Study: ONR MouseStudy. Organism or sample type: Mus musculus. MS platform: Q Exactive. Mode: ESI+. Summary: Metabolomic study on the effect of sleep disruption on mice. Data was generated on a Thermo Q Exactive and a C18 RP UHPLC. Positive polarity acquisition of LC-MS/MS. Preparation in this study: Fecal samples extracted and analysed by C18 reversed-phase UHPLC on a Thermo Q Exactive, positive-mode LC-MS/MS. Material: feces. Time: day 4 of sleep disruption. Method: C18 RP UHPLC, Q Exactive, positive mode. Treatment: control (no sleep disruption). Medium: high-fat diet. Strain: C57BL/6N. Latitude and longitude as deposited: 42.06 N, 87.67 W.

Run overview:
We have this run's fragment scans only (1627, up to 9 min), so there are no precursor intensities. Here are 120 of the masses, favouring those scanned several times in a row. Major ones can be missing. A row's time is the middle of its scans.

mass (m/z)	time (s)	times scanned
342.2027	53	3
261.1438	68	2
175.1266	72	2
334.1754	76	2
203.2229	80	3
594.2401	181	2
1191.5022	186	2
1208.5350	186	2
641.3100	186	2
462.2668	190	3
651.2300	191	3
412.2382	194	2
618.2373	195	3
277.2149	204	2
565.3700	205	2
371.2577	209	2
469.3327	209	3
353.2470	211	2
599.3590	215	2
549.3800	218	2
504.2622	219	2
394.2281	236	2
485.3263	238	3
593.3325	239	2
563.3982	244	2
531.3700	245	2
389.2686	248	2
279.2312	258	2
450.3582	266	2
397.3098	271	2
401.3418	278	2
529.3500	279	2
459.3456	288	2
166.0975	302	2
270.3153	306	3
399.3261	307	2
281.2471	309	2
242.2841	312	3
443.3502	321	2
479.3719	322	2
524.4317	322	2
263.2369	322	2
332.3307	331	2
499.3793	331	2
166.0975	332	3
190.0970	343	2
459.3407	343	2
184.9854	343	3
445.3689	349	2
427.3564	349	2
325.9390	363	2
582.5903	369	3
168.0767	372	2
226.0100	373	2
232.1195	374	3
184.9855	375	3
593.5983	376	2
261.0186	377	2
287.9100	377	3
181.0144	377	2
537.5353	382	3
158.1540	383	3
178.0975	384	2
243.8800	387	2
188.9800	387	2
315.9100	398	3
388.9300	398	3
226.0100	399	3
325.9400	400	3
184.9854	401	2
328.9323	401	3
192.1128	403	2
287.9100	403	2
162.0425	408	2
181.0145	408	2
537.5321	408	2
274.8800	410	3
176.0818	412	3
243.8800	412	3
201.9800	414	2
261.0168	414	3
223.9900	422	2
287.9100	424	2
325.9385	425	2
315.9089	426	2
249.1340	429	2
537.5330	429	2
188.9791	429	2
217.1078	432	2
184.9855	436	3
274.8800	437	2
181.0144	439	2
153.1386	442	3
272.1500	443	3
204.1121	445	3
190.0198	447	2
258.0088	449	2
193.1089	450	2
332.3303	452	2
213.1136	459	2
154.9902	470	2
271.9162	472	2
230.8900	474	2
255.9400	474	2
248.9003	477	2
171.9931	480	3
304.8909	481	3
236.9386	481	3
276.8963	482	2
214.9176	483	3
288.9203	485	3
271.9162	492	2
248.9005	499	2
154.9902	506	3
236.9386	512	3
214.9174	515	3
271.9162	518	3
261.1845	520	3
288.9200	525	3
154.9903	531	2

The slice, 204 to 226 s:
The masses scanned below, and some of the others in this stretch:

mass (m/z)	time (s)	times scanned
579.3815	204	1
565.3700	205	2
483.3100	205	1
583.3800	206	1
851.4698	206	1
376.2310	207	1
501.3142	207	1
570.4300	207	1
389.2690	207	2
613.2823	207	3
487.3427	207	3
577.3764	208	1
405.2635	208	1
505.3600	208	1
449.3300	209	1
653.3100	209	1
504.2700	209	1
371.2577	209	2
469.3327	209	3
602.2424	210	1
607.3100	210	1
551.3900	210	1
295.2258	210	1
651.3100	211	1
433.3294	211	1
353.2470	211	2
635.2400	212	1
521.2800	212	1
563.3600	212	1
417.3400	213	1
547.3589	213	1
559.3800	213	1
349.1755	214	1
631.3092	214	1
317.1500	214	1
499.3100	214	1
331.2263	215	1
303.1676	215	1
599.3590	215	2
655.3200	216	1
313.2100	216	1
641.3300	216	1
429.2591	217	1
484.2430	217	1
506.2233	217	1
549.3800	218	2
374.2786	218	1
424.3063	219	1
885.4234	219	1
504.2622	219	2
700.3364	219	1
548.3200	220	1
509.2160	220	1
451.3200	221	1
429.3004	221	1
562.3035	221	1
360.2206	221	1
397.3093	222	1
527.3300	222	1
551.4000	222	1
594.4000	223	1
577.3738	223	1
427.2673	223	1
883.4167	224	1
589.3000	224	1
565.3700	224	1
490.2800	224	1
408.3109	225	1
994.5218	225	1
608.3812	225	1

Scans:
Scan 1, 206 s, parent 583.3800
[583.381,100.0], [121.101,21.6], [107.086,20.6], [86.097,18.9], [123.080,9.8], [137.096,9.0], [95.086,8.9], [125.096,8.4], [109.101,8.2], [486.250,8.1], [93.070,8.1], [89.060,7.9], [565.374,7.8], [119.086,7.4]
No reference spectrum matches. Formula: undetermined. Low-mass fragments fit 121.101 C9H13+, 119.086 C9H11+, 109.101 C8H13+, 107.086 C8H11+, 95.086 C7H11+, 93.070 C7H9+, 89.060 C4H9O2+, 86.097 C5H12N+.

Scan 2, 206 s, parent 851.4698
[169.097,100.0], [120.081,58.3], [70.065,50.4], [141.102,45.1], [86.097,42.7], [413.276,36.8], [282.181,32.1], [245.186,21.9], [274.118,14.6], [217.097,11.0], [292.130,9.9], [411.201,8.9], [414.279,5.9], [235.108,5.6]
Ion C43H63N8O10+, likely [M+H]+ of C43H62N8O10; structure open.
Candidates for C43H62N8O10 [M+H]+, with the chance of each: 10% CC(C)CC(NC(=O)C(CC(C)C)NC(=O)C(C)NC(=O)C1CCCN1C(=O)C(Cc1ccccc1)NC(=O)CNC(=O)C(CO)NC(=O)C(N)Cc1ccccc1)C(=O)O (in silico); 90% none of these
Assigned peaks: 70.065: C4H8N+; 86.097: C5H12N+; 120.081: C8H10N+; 141.102: C7H13N2O+; 169.097: C8H13N2O2+; 217.097: C12H13N2O2+; 235.108: C12H15N2O3+; 245.186: C12H25N2O3+; 274.118: C14H16N3O3+; 282.181: C14H24N3O3+

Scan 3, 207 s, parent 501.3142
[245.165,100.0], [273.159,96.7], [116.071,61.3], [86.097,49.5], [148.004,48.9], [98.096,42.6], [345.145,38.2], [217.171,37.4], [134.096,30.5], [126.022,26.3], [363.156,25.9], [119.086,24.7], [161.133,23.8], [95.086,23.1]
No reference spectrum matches. Formula candidates: C29H45N2O3S+, score 0.11. Low-mass fragments fit 161.133 C12H17+, 134.096 C9H12N+, 119.086 C9H11+, 116.071 C5H10NO2+, 98.096 C6H12N+, 95.086 C7H11+, 86.097 C5H12N+.

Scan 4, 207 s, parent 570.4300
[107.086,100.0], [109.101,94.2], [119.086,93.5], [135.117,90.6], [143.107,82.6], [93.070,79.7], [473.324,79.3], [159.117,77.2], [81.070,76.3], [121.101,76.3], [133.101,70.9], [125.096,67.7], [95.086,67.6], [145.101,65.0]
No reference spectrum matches. Formula candidates: C39H56NO2+, score 0.42. Low-mass fragments fit 159.117 C12H15+, 145.101 C11H13+, 135.117 C10H15+, 133.101 C10H13+, 121.101 C9H13+, 119.086 C9H11+, 109.101 C8H13+, 107.086 C8H11+, 95.086 C7H11+, 93.070 C7H9+, 81.070 C6H9+.

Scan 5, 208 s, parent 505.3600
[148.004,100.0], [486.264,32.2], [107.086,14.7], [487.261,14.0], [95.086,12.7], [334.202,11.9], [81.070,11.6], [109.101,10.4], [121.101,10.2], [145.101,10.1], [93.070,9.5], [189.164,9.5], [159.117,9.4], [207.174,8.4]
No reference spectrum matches. Formula: undetermined. Low-mass fragments fit 159.117 C12H15+, 145.101 C11H13+, 121.101 C9H13+, 109.101 C8H13+, 107.086 C8H11+, 95.086 C7H11+, 93.070 C7H9+, 81.070 C6H9+.

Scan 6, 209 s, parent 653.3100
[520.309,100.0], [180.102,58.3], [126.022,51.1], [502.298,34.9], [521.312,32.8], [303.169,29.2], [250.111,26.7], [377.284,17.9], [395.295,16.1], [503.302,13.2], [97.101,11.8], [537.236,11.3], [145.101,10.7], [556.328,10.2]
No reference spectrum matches. Formula: undetermined. Low-mass fragments fit 145.101 C11H13+, 97.101 C7H13+.

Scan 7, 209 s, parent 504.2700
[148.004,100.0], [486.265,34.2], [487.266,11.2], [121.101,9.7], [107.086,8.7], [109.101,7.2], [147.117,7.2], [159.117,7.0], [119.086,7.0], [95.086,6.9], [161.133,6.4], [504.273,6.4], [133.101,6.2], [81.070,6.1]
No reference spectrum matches. Formula candidates: C24H43NO8P+, score 0.10. Low-mass fragments fit 161.133 C12H17+, 159.117 C12H15+, 147.117 C11H15+, 133.101 C10H13+, 121.101 C9H13+, 119.086 C9H11+, 109.101 C8H13+, 107.086 C8H11+, 95.086 C7H11+, 81.070 C6H9+.

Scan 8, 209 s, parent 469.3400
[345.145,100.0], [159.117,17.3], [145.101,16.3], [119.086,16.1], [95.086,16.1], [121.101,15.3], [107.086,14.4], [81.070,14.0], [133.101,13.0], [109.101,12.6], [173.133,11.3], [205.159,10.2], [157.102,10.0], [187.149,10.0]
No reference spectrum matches. Formula: undetermined. Low-mass fragments fit 173.133 C13H17+, 159.117 C12H15+, 157.102 C12H13+, 145.101 C11H13+, 133.101 C10H13+, 121.101 C9H13+, 119.086 C9H11+, 109.101 C8H13+, 107.086 C8H11+, 95.086 C7H11+, 81.070 C6H9+.

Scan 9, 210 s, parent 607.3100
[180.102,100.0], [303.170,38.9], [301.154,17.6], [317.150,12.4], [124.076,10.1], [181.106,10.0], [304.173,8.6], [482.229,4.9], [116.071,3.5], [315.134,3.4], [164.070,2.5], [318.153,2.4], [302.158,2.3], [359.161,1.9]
Ion C33H43N4O7+, likely [M+H]+ of C33H42N4O7; structure open. Class: Tetrapyrroles and derivatives.
Assigned peaks: 124.076: C7H10NO+; 180.102: C10H14NO2+; 301.154: C17H21N2O3+; 303.170: C17H23N2O3+; 317.150: C17H21N2O4+; 482.229: C26H32N3O6+

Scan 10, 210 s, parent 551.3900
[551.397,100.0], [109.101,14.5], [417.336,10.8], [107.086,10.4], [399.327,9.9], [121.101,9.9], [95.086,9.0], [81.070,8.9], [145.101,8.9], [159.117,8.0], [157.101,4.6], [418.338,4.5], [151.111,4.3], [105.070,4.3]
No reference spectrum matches. Formula: undetermined. Low-mass fragments fit 159.117 C12H15+, 157.101 C12H13+, 145.101 C11H13+, 121.101 C9H13+, 109.101 C8H13+, 107.086 C8H11+, 105.070 C8H9+, 95.086 C7H11+, 81.070 C6H9+.

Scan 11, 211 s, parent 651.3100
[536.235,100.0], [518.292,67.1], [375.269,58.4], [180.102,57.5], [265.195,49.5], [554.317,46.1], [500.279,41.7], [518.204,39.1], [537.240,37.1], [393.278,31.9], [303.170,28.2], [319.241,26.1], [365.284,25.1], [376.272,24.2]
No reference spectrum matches. Formula: undetermined.

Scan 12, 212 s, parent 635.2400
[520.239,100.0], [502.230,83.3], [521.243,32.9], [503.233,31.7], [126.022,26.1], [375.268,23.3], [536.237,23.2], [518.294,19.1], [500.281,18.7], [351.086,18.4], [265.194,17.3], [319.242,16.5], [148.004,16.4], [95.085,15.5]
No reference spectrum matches. Formula: undetermined. Low-mass fragments fit 95.085 C7H11+.

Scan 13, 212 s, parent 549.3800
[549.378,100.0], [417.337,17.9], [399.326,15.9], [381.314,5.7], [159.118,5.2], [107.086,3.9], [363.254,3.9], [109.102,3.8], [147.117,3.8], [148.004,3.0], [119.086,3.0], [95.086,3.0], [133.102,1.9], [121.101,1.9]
Best ion formula, uncertain: C32H53O7+.
Assigned peaks: 95.086: C7H11+; 107.086: C8H11+; 109.102: C8H13+; 119.086: C9H11+; 121.101: C9H13+; 133.102: C10H13+; 147.117: C11H15+; 159.118: C12H15+; 363.254: C22H35O4+; 381.314: C27H41O+; 399.326: C27H43O2+; 417.337: C27H45O3+; 549.378: precursor

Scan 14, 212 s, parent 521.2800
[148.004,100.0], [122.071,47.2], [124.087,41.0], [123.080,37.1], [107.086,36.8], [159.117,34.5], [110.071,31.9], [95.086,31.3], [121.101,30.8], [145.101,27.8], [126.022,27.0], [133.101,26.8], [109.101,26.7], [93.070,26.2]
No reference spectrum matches. Formula: undetermined. Low-mass fragments fit 159.117 C12H15+, 145.101 C11H13+, 133.101 C10H13+, 121.101 C9H13+, 109.101 C8H13+, 107.086 C8H11+, 95.086 C7H11+, 93.070 C7H9+.

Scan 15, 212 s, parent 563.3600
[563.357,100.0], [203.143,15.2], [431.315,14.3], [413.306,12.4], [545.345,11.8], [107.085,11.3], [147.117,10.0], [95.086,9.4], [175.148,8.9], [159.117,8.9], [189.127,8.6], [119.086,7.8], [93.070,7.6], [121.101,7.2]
Best ion formula, uncertain: C32H51O8+. This scan alone may not settle the call.
Assigned peaks: 93.070: C7H9+; 95.086: C7H11+; 107.085: C8H11+; 119.086: C9H11+; 121.101: C9H13+; 147.117: C11H15+; 159.117: C12H15+; 175.148: C13H19+; 189.127: C13H17O+; 203.143: C14H19O+; 413.306: C27H41O3+; 431.315: C27H43O4+; 545.345: C32H49O7+ loss of H2O; 563.357: precursor

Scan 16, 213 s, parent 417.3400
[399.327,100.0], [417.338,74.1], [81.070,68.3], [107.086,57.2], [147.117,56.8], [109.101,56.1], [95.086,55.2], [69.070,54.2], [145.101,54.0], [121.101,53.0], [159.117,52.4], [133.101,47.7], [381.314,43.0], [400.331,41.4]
Ion C27H45O3+, likely [M+H-2H2O]+ of C27H48O5; structure open. Class: Steroids and steroid derivatives.
Candidates for C27H48O5 [M+H-2H2O]+, with the chance of each: 6% CC(CO)CC(O)CC(C)C1CCC2C3C(O)CC4CC(O)CCC4(C)C3CC(O)C12C; 5% Latimerol, CC(CCCC(CO)CO)C1CCC2C3C(O)CC4CC(O)CCC4(C)C3CC(O)C12C; 4% 5beta-Bufol, CC(CCCC(C)(O)CO)C1CCC2C3C(O)CC4CC(O)CCC4(C)C3CC(O)C12C; 85% none of these
Assigned peaks: 69.070: C5H9+; 81.070: C6H9+; 95.086: C7H11+; 107.086: C8H11+; 109.101: C8H13+; 121.101: C9H13+; 133.101: C10H13+; 145.101: C11H13+; 147.117: C11H15+; 159.117: C12H15+; 381.314: C27H41O+ loss of 2 H2O; 399.327: C27H43O2+ loss of H2O; 417.338: precursor

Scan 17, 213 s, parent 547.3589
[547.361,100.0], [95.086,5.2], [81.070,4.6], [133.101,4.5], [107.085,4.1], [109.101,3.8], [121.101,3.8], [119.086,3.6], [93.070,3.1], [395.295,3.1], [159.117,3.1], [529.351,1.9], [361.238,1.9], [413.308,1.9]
Best ion formula, uncertain: C32H51O7+. This scan alone may not settle the call.
Assigned peaks: 81.070: C6H9+; 93.070: C7H9+; 95.086: C7H11+; 107.085: C8H11+; 109.101: C8H13+; 119.086: C9H11+; 121.101: C9H13+; 133.101: C10H13+; 159.117: C12H15+; 361.238: C22H33O4+; 395.295: C27H39O2+; 413.308: C27H41O3+; 529.351: C32H49O6+ loss of H2O; 547.361: precursor

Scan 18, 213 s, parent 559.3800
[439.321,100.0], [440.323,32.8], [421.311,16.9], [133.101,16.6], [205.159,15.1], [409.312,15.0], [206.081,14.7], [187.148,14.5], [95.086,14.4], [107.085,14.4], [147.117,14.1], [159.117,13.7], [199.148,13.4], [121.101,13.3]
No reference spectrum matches. Formula: undetermined. Low-mass fragments fit 159.117 C12H15+, 147.117 C11H15+, 133.101 C10H13+, 121.101 C9H13+, 107.085 C8H11+, 95.086 C7H11+.

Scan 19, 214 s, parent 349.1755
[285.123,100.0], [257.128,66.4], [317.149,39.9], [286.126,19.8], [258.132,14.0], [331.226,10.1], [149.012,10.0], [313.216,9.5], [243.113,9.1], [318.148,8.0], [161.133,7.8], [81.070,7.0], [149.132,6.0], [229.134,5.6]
Ion C18H25N2O5+, likely [M+H]+ of C18H24N2O5; structure open.
Assigned peaks: 81.070: C6H9+; 149.132: C11H17+; 161.133: C12H17+; 229.134: C14H17N2O+; 243.113: C14H15N2O2+; 257.128: C15H17N2O2+ loss of C3H8O3; 285.123: C16H17N2O3+; 317.149: C17H21N2O4+ loss of CH4O

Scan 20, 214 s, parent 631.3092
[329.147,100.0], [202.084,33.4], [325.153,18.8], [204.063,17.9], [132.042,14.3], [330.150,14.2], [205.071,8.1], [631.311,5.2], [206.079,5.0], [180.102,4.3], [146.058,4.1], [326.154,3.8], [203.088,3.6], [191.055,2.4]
Best ion formula, uncertain: C33H44N4NaO7+.
Candidates for C33H44N4O7 [M+Na]+, with the chance of each: 25% CCC1=C(C)C(Cc2[nH]c(Cc3[nH]c(CC4NC(=O)C(C)=C4CCO)c(C)c3CCC(=O)O)c(CCC(=O)O)c2C)NC1=O; 75% none of these
Assigned peaks: 132.042: C6H7NNaO+; 146.058: C7H9NNaO+; 180.102: C10H14NO2+; 202.084: C10H13NNaO2+; 204.063: C9H11NNaO3+; 631.311: precursor

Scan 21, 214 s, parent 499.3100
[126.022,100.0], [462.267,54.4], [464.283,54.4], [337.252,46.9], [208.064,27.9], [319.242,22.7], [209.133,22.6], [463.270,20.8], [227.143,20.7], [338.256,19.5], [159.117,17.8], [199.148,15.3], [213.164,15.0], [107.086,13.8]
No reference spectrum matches. Formula: undetermined. Low-mass fragments fit 159.117 C12H15+, 107.086 C8H11+.

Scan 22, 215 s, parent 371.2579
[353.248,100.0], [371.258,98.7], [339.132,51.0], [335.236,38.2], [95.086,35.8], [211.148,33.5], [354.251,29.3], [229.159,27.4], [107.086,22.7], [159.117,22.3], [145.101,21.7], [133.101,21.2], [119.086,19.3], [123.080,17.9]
Ion C24H35O3+, likely [M+H-2H2O]+ of C24H38O5; structure open. Class: Steroids and steroid derivatives.
Candidates for C24H38O5 [M+H-2H2O]+, with the chance of each: 12% CC(CCC(=O)O)C1CCC2C3C(=CC(O)C12C)C1(C)CCC(O)CC1CC3O; 10% CC(CCC(=O)O)C1CCC2C3C(=O)C(O)C4CC(O)CCC4(C)C3CCC12C; 3% CC(CCC(=O)O)C1CCC2C3C(O)C=C4CC(O)CCC4(C)C3C(O)CC12C; 75% none of these
Assigned peaks: 95.086: C7H11+; 107.086: C8H11+; 119.086: C9H11+; 123.080: C8H11O+; 133.101: C10H13+; 145.101: C11H13+; 159.117: C12H15+; 211.148: C16H19+; 229.159: C16H21O+; 335.236: C24H31O+ loss of 2 H2O; 353.248: C24H33O2+ loss of H2O; 371.258: precursor

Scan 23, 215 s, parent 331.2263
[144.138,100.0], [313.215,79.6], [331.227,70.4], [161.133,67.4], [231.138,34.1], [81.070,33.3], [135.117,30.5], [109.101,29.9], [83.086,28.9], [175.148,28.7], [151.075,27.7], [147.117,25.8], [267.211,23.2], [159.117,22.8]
Ion C21H31O3+, likely [M+H]+ of C21H30O3; structure open.
Assigned peaks: 81.070: C6H9+; 83.086: C6H11+; 109.101: C8H13+; 135.117: C10H15+; 147.117: C11H15+; 151.075: C9H11O2+; 159.117: C12H15+; 161.133: C12H17+; 175.148: C13H19+; 231.138: C15H19O2+; 267.211: C20H27+ loss of CH2O2 + H2O; 313.215: C21H29O2+ loss of H2O; 331.227: precursor

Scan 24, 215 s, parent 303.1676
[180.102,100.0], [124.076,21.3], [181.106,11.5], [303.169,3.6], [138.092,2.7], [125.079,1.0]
Best ion formula, uncertain: C17H23N2O3+.
Assigned peaks: 124.076: C7H10NO+; 180.102: C10H14NO2+; 303.169: precursor

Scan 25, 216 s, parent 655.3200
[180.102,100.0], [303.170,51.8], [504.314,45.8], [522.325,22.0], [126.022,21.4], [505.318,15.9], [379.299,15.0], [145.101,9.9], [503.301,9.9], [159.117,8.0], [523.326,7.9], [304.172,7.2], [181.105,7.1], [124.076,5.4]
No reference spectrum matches. Formula: undetermined. Low-mass fragments fit 159.117 C12H15+, 145.101 C11H13+.

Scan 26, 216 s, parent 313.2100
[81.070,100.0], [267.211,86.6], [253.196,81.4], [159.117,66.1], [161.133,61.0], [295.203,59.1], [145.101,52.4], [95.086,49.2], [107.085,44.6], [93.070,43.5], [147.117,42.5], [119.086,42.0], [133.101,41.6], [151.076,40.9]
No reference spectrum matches. Formula: undetermined. Low-mass fragments fit 147.117 C11H15+, 107.085 C8H11+, 95.086 C7H11+, 93.070 C7H9+, 81.070 C6H9+.

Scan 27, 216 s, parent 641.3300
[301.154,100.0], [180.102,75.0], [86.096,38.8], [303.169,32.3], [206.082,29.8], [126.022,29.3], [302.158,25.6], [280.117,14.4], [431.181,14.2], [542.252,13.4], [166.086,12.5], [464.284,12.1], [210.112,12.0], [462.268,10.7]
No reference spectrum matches. Formula: undetermined. Low-mass fragments fit 86.096 C5H12N+.

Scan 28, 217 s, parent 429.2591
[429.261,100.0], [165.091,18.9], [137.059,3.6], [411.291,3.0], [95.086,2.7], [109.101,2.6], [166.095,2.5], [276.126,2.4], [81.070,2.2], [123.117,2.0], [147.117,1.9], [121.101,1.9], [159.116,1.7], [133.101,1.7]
Ion C24H38NaO5+, likely [M+Na]+ of C24H38O5; structure open. This scan alone may not settle the call.
Candidates for C24H38O5 [M+Na]+, with the chance of each: 11% 3-alpha-7-beta-12-keto, CC(CCC(=O)O)C1CCC2C3C(O)CC4CC(O)CCC4(C)C3CC(=O)C12C; 89% none of these
Assigned peaks: 81.070: C6H9+; 95.086: C7H11+; 109.101: C8H13+; 121.101: C9H13+; 123.117: C9H15+; 133.101: C10H13+; 137.059: C8H9O2+; 147.117: C11H15+; 159.116: C12H15+; 165.091: C10H13O2+; 429.261: precursor

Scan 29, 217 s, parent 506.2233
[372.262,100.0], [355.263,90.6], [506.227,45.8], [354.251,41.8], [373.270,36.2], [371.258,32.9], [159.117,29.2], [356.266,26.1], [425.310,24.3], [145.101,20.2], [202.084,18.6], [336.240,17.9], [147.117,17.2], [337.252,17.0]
Best ion formula, uncertain: C26H33N3NaO6+. This scan alone may not settle the call.

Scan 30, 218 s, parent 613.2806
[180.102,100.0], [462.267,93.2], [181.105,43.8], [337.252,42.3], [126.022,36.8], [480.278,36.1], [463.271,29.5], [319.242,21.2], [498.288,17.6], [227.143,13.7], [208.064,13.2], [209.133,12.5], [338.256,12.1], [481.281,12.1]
Tentatively 3-Sulfocholyltaurine, CC(CCC(=O)NCCS(=O)(=O)O)C1CCC2C3C(O)CC4CC(OS(=O)(=O)O)CCC4(C)C3CC(O)C12C or a related isomer (C26H45NO10S2, [M+NH4]+).
Candidates for C26H45NO10S2 [M+NH4]+, with the chance of each: 27% 3-Sulfocholyltaurine, CC(CCC(=O)NCCS(=O)(=O)O)C1CCC2C3C(O)CC4CC(OS(=O)(=O)O)CCC4(C)C3CC(O)C12C; 14% CC(CCC(=O)NCCS(=O)(=O)O)C1CCC2C3C(OS(=O)(=O)O)CC4CC(O)CCC4(C)C3CC(O)C12C; 3% CC(CCC(=O)NCCS(=O)(=O)O)C1CCC2C3C(O)CC4CC(O)CCC4(C)C3CC(OS(=O)(=O)O)C12C (in silico); 56% none of these
Assigned peaks: 126.022: C2H8NO3S+; 180.102: C10H14NO2+; 208.064: C7H14NO4S+; 227.143: C16H19O+; 462.267: C22H40NO9+; 480.278: C22H42NO10+

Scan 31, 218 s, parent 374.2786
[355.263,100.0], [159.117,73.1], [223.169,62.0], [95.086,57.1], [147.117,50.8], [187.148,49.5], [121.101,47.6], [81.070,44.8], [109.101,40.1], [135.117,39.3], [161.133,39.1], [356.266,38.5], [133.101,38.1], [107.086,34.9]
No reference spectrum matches. Formula candidates: C22H36N3O2+, score 0.75. Top candidate: [M+H]+ of C22H35N3O2. Under C22H36N3O2+: peaks explained: 223.169 C14H23O2+, 187.148 C14H19+, 161.133 C12H17+, 159.117 C12H15+, 147.117 C11H15+, 135.117 C10H15+, 133.101 C10H13+, 121.101 C9H13+, 109.101 C8H13+, 107.086 C8H11+, 95.086 C7H11+, 81.070 C6H9+.

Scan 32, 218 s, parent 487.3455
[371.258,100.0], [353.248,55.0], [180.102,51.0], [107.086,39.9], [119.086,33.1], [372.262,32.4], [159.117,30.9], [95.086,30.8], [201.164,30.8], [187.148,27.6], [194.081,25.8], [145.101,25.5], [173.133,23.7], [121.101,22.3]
Ion C30H47O5+, likely [M+H]+ of C30H46O5; structure open.
Assigned peaks: 95.086: C7H11+; 107.086: C8H11+; 119.086: C9H11+; 121.101: C9H13+; 145.101: C11H13+; 159.117: C12H15+; 173.133: C13H17+; 187.148: C14H19+; 201.164: C15H21+; 353.248: C24H33O2+; 371.258: C24H35O3+

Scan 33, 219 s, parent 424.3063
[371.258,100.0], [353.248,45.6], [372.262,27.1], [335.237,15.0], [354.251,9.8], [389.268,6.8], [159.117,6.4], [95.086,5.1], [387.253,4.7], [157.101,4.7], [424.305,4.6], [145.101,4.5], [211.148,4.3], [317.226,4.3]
Comes out with scan 28, and the two masses fit one molecule, C24H38O5, as [M+Na]+ there and [M+NH4]+ here. C24H38O5, [M+NH4]+: 3-Dehydrocholic acid or an isomer (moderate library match). CC(CCC(=O)O)C1CCC2C3C(O)CC4CC(=O)CCC4(C)C3CC(O)C12C.
Assigned peaks: 95.086: C7H11+; 145.101: C11H13+; 157.101: C12H13+; 159.117: C12H15+; 211.148: C16H19+; 335.237: C24H31O+; 353.248: C24H33O2+; 371.258: C24H35O3+ loss of 2 H2O + NH3; 424.305: precursor

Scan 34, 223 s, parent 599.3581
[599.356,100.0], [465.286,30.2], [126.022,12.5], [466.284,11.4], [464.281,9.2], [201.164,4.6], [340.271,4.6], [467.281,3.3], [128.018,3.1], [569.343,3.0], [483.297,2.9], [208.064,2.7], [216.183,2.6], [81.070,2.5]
Ion C33H52NaO8+, likely [M+Na]+ of C33H52O8; structure open. This ion alone may not settle the call.
Assigned peaks: 81.070: C6H9+; 201.164: C15H21+; 465.286: C26H41O7+; 483.297: C26H43O8+; 569.343: C32H50NaO7+ loss of CH2O; 599.356: precursor

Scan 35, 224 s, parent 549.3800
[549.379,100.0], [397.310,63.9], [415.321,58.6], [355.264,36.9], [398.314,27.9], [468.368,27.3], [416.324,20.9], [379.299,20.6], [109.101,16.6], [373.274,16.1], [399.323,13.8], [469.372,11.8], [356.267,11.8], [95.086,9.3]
Best ion formula, uncertain: C32H53O7+. This scan alone may not settle the call.
Assigned peaks: 95.086: C7H11+; 109.101: C8H13+; 355.264: C24H35O2+; 373.274: C24H37O3+; 397.310: C27H41O2+; 415.321: C27H43O3+; 549.379: precursor

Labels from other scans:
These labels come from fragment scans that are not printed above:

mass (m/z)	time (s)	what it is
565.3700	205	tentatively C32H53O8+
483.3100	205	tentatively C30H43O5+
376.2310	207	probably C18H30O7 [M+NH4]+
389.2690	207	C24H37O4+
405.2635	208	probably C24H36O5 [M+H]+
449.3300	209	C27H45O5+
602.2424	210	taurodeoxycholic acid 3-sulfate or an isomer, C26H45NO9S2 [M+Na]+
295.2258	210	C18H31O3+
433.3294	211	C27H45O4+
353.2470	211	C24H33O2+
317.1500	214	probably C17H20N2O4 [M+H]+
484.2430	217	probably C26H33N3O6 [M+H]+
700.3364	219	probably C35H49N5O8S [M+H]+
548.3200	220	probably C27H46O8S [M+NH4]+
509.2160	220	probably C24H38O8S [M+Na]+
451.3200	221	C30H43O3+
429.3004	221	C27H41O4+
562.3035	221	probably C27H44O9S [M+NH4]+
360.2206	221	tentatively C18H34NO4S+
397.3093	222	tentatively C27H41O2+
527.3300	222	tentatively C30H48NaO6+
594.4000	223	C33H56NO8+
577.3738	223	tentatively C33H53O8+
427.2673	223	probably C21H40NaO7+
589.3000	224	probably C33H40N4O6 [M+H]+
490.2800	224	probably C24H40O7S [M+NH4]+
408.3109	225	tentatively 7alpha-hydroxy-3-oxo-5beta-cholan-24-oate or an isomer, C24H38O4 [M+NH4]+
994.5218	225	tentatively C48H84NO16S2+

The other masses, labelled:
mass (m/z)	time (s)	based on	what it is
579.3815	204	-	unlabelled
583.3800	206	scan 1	unlabelled
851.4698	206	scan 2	probably C43H62N8O10 [M+H]+
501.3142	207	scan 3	unlabelled
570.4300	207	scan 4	unlabelled
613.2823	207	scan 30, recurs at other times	tentatively 3-Sulfocholyltaurine or an isomer, C26H45NO10S2 [M+NH4]+ (perhaps background, or a peak's tail)
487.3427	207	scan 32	probably C30H46O5 [M+H]+
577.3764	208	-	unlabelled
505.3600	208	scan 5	unlabelled
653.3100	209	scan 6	unlabelled
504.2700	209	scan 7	unlabelled
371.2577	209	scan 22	probably C24H38O5 [M+H-2H2O]+
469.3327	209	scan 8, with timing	probably [M+H-H2O]+ of the molecule that gives 487.3427 (C30H46O5)
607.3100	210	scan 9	probably C33H42N4O7 [M+H]+
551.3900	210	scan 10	unlabelled
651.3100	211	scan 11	unlabelled
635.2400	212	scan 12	unlabelled
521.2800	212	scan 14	unlabelled
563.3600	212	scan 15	tentatively C32H51O8+
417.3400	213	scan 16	probably C27H48O5 [M+H-2H2O]+
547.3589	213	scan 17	tentatively C32H51O7+
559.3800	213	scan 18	unlabelled
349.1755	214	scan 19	probably C18H24N2O5 [M+H]+
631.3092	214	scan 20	tentatively C33H44N4NaO7+
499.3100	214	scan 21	unlabelled
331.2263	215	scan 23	probably C21H30O3 [M+H]+
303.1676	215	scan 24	tentatively C17H23N2O3+
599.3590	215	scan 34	probably C33H52O8 [M+Na]+
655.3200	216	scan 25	unlabelled
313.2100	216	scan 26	unlabelled
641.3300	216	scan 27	unlabelled
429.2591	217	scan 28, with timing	probably [M+Na]+ of the molecule that gives 424.3063 (tentatively 3-Dehydrocholic acid or an isomer)
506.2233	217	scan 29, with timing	probably [M+Na]+ of the molecule that gives 484.2430 (C26H33N3O6)
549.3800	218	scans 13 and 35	tentatively C32H53O7+
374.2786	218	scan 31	unlabelled
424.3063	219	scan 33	tentatively 3-Dehydrocholic acid or an isomer, C24H38O5 [M+NH4]+
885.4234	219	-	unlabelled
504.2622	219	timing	probably [M+NH4]+ of the molecule that gives 509.2160 (C24H38O8S)
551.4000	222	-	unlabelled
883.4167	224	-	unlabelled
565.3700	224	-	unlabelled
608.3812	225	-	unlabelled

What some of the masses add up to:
- At 207 s, 2 masses probably come from one molecule, C30H46O5: 487.3427 [M+H]+ and 469.3327 [M+H-H2O]+.
- At 217 s, 2 masses probably come from one molecule, C26H33N3O6: 484.2430 [M+H]+ and 506.2233 [M+Na]+.
- At 219 s, 2 masses probably come from one molecule, tentatively 3-Dehydrocholic acid or an isomer (C24H38O5): 424.3063 [M+NH4]+ and 429.2591 [M+Na]+.
- At 220 s, 2 masses probably come from one molecule, C24H38O8S: 509.2160 [M+Na]+ and 504.2622 [M+NH4]+.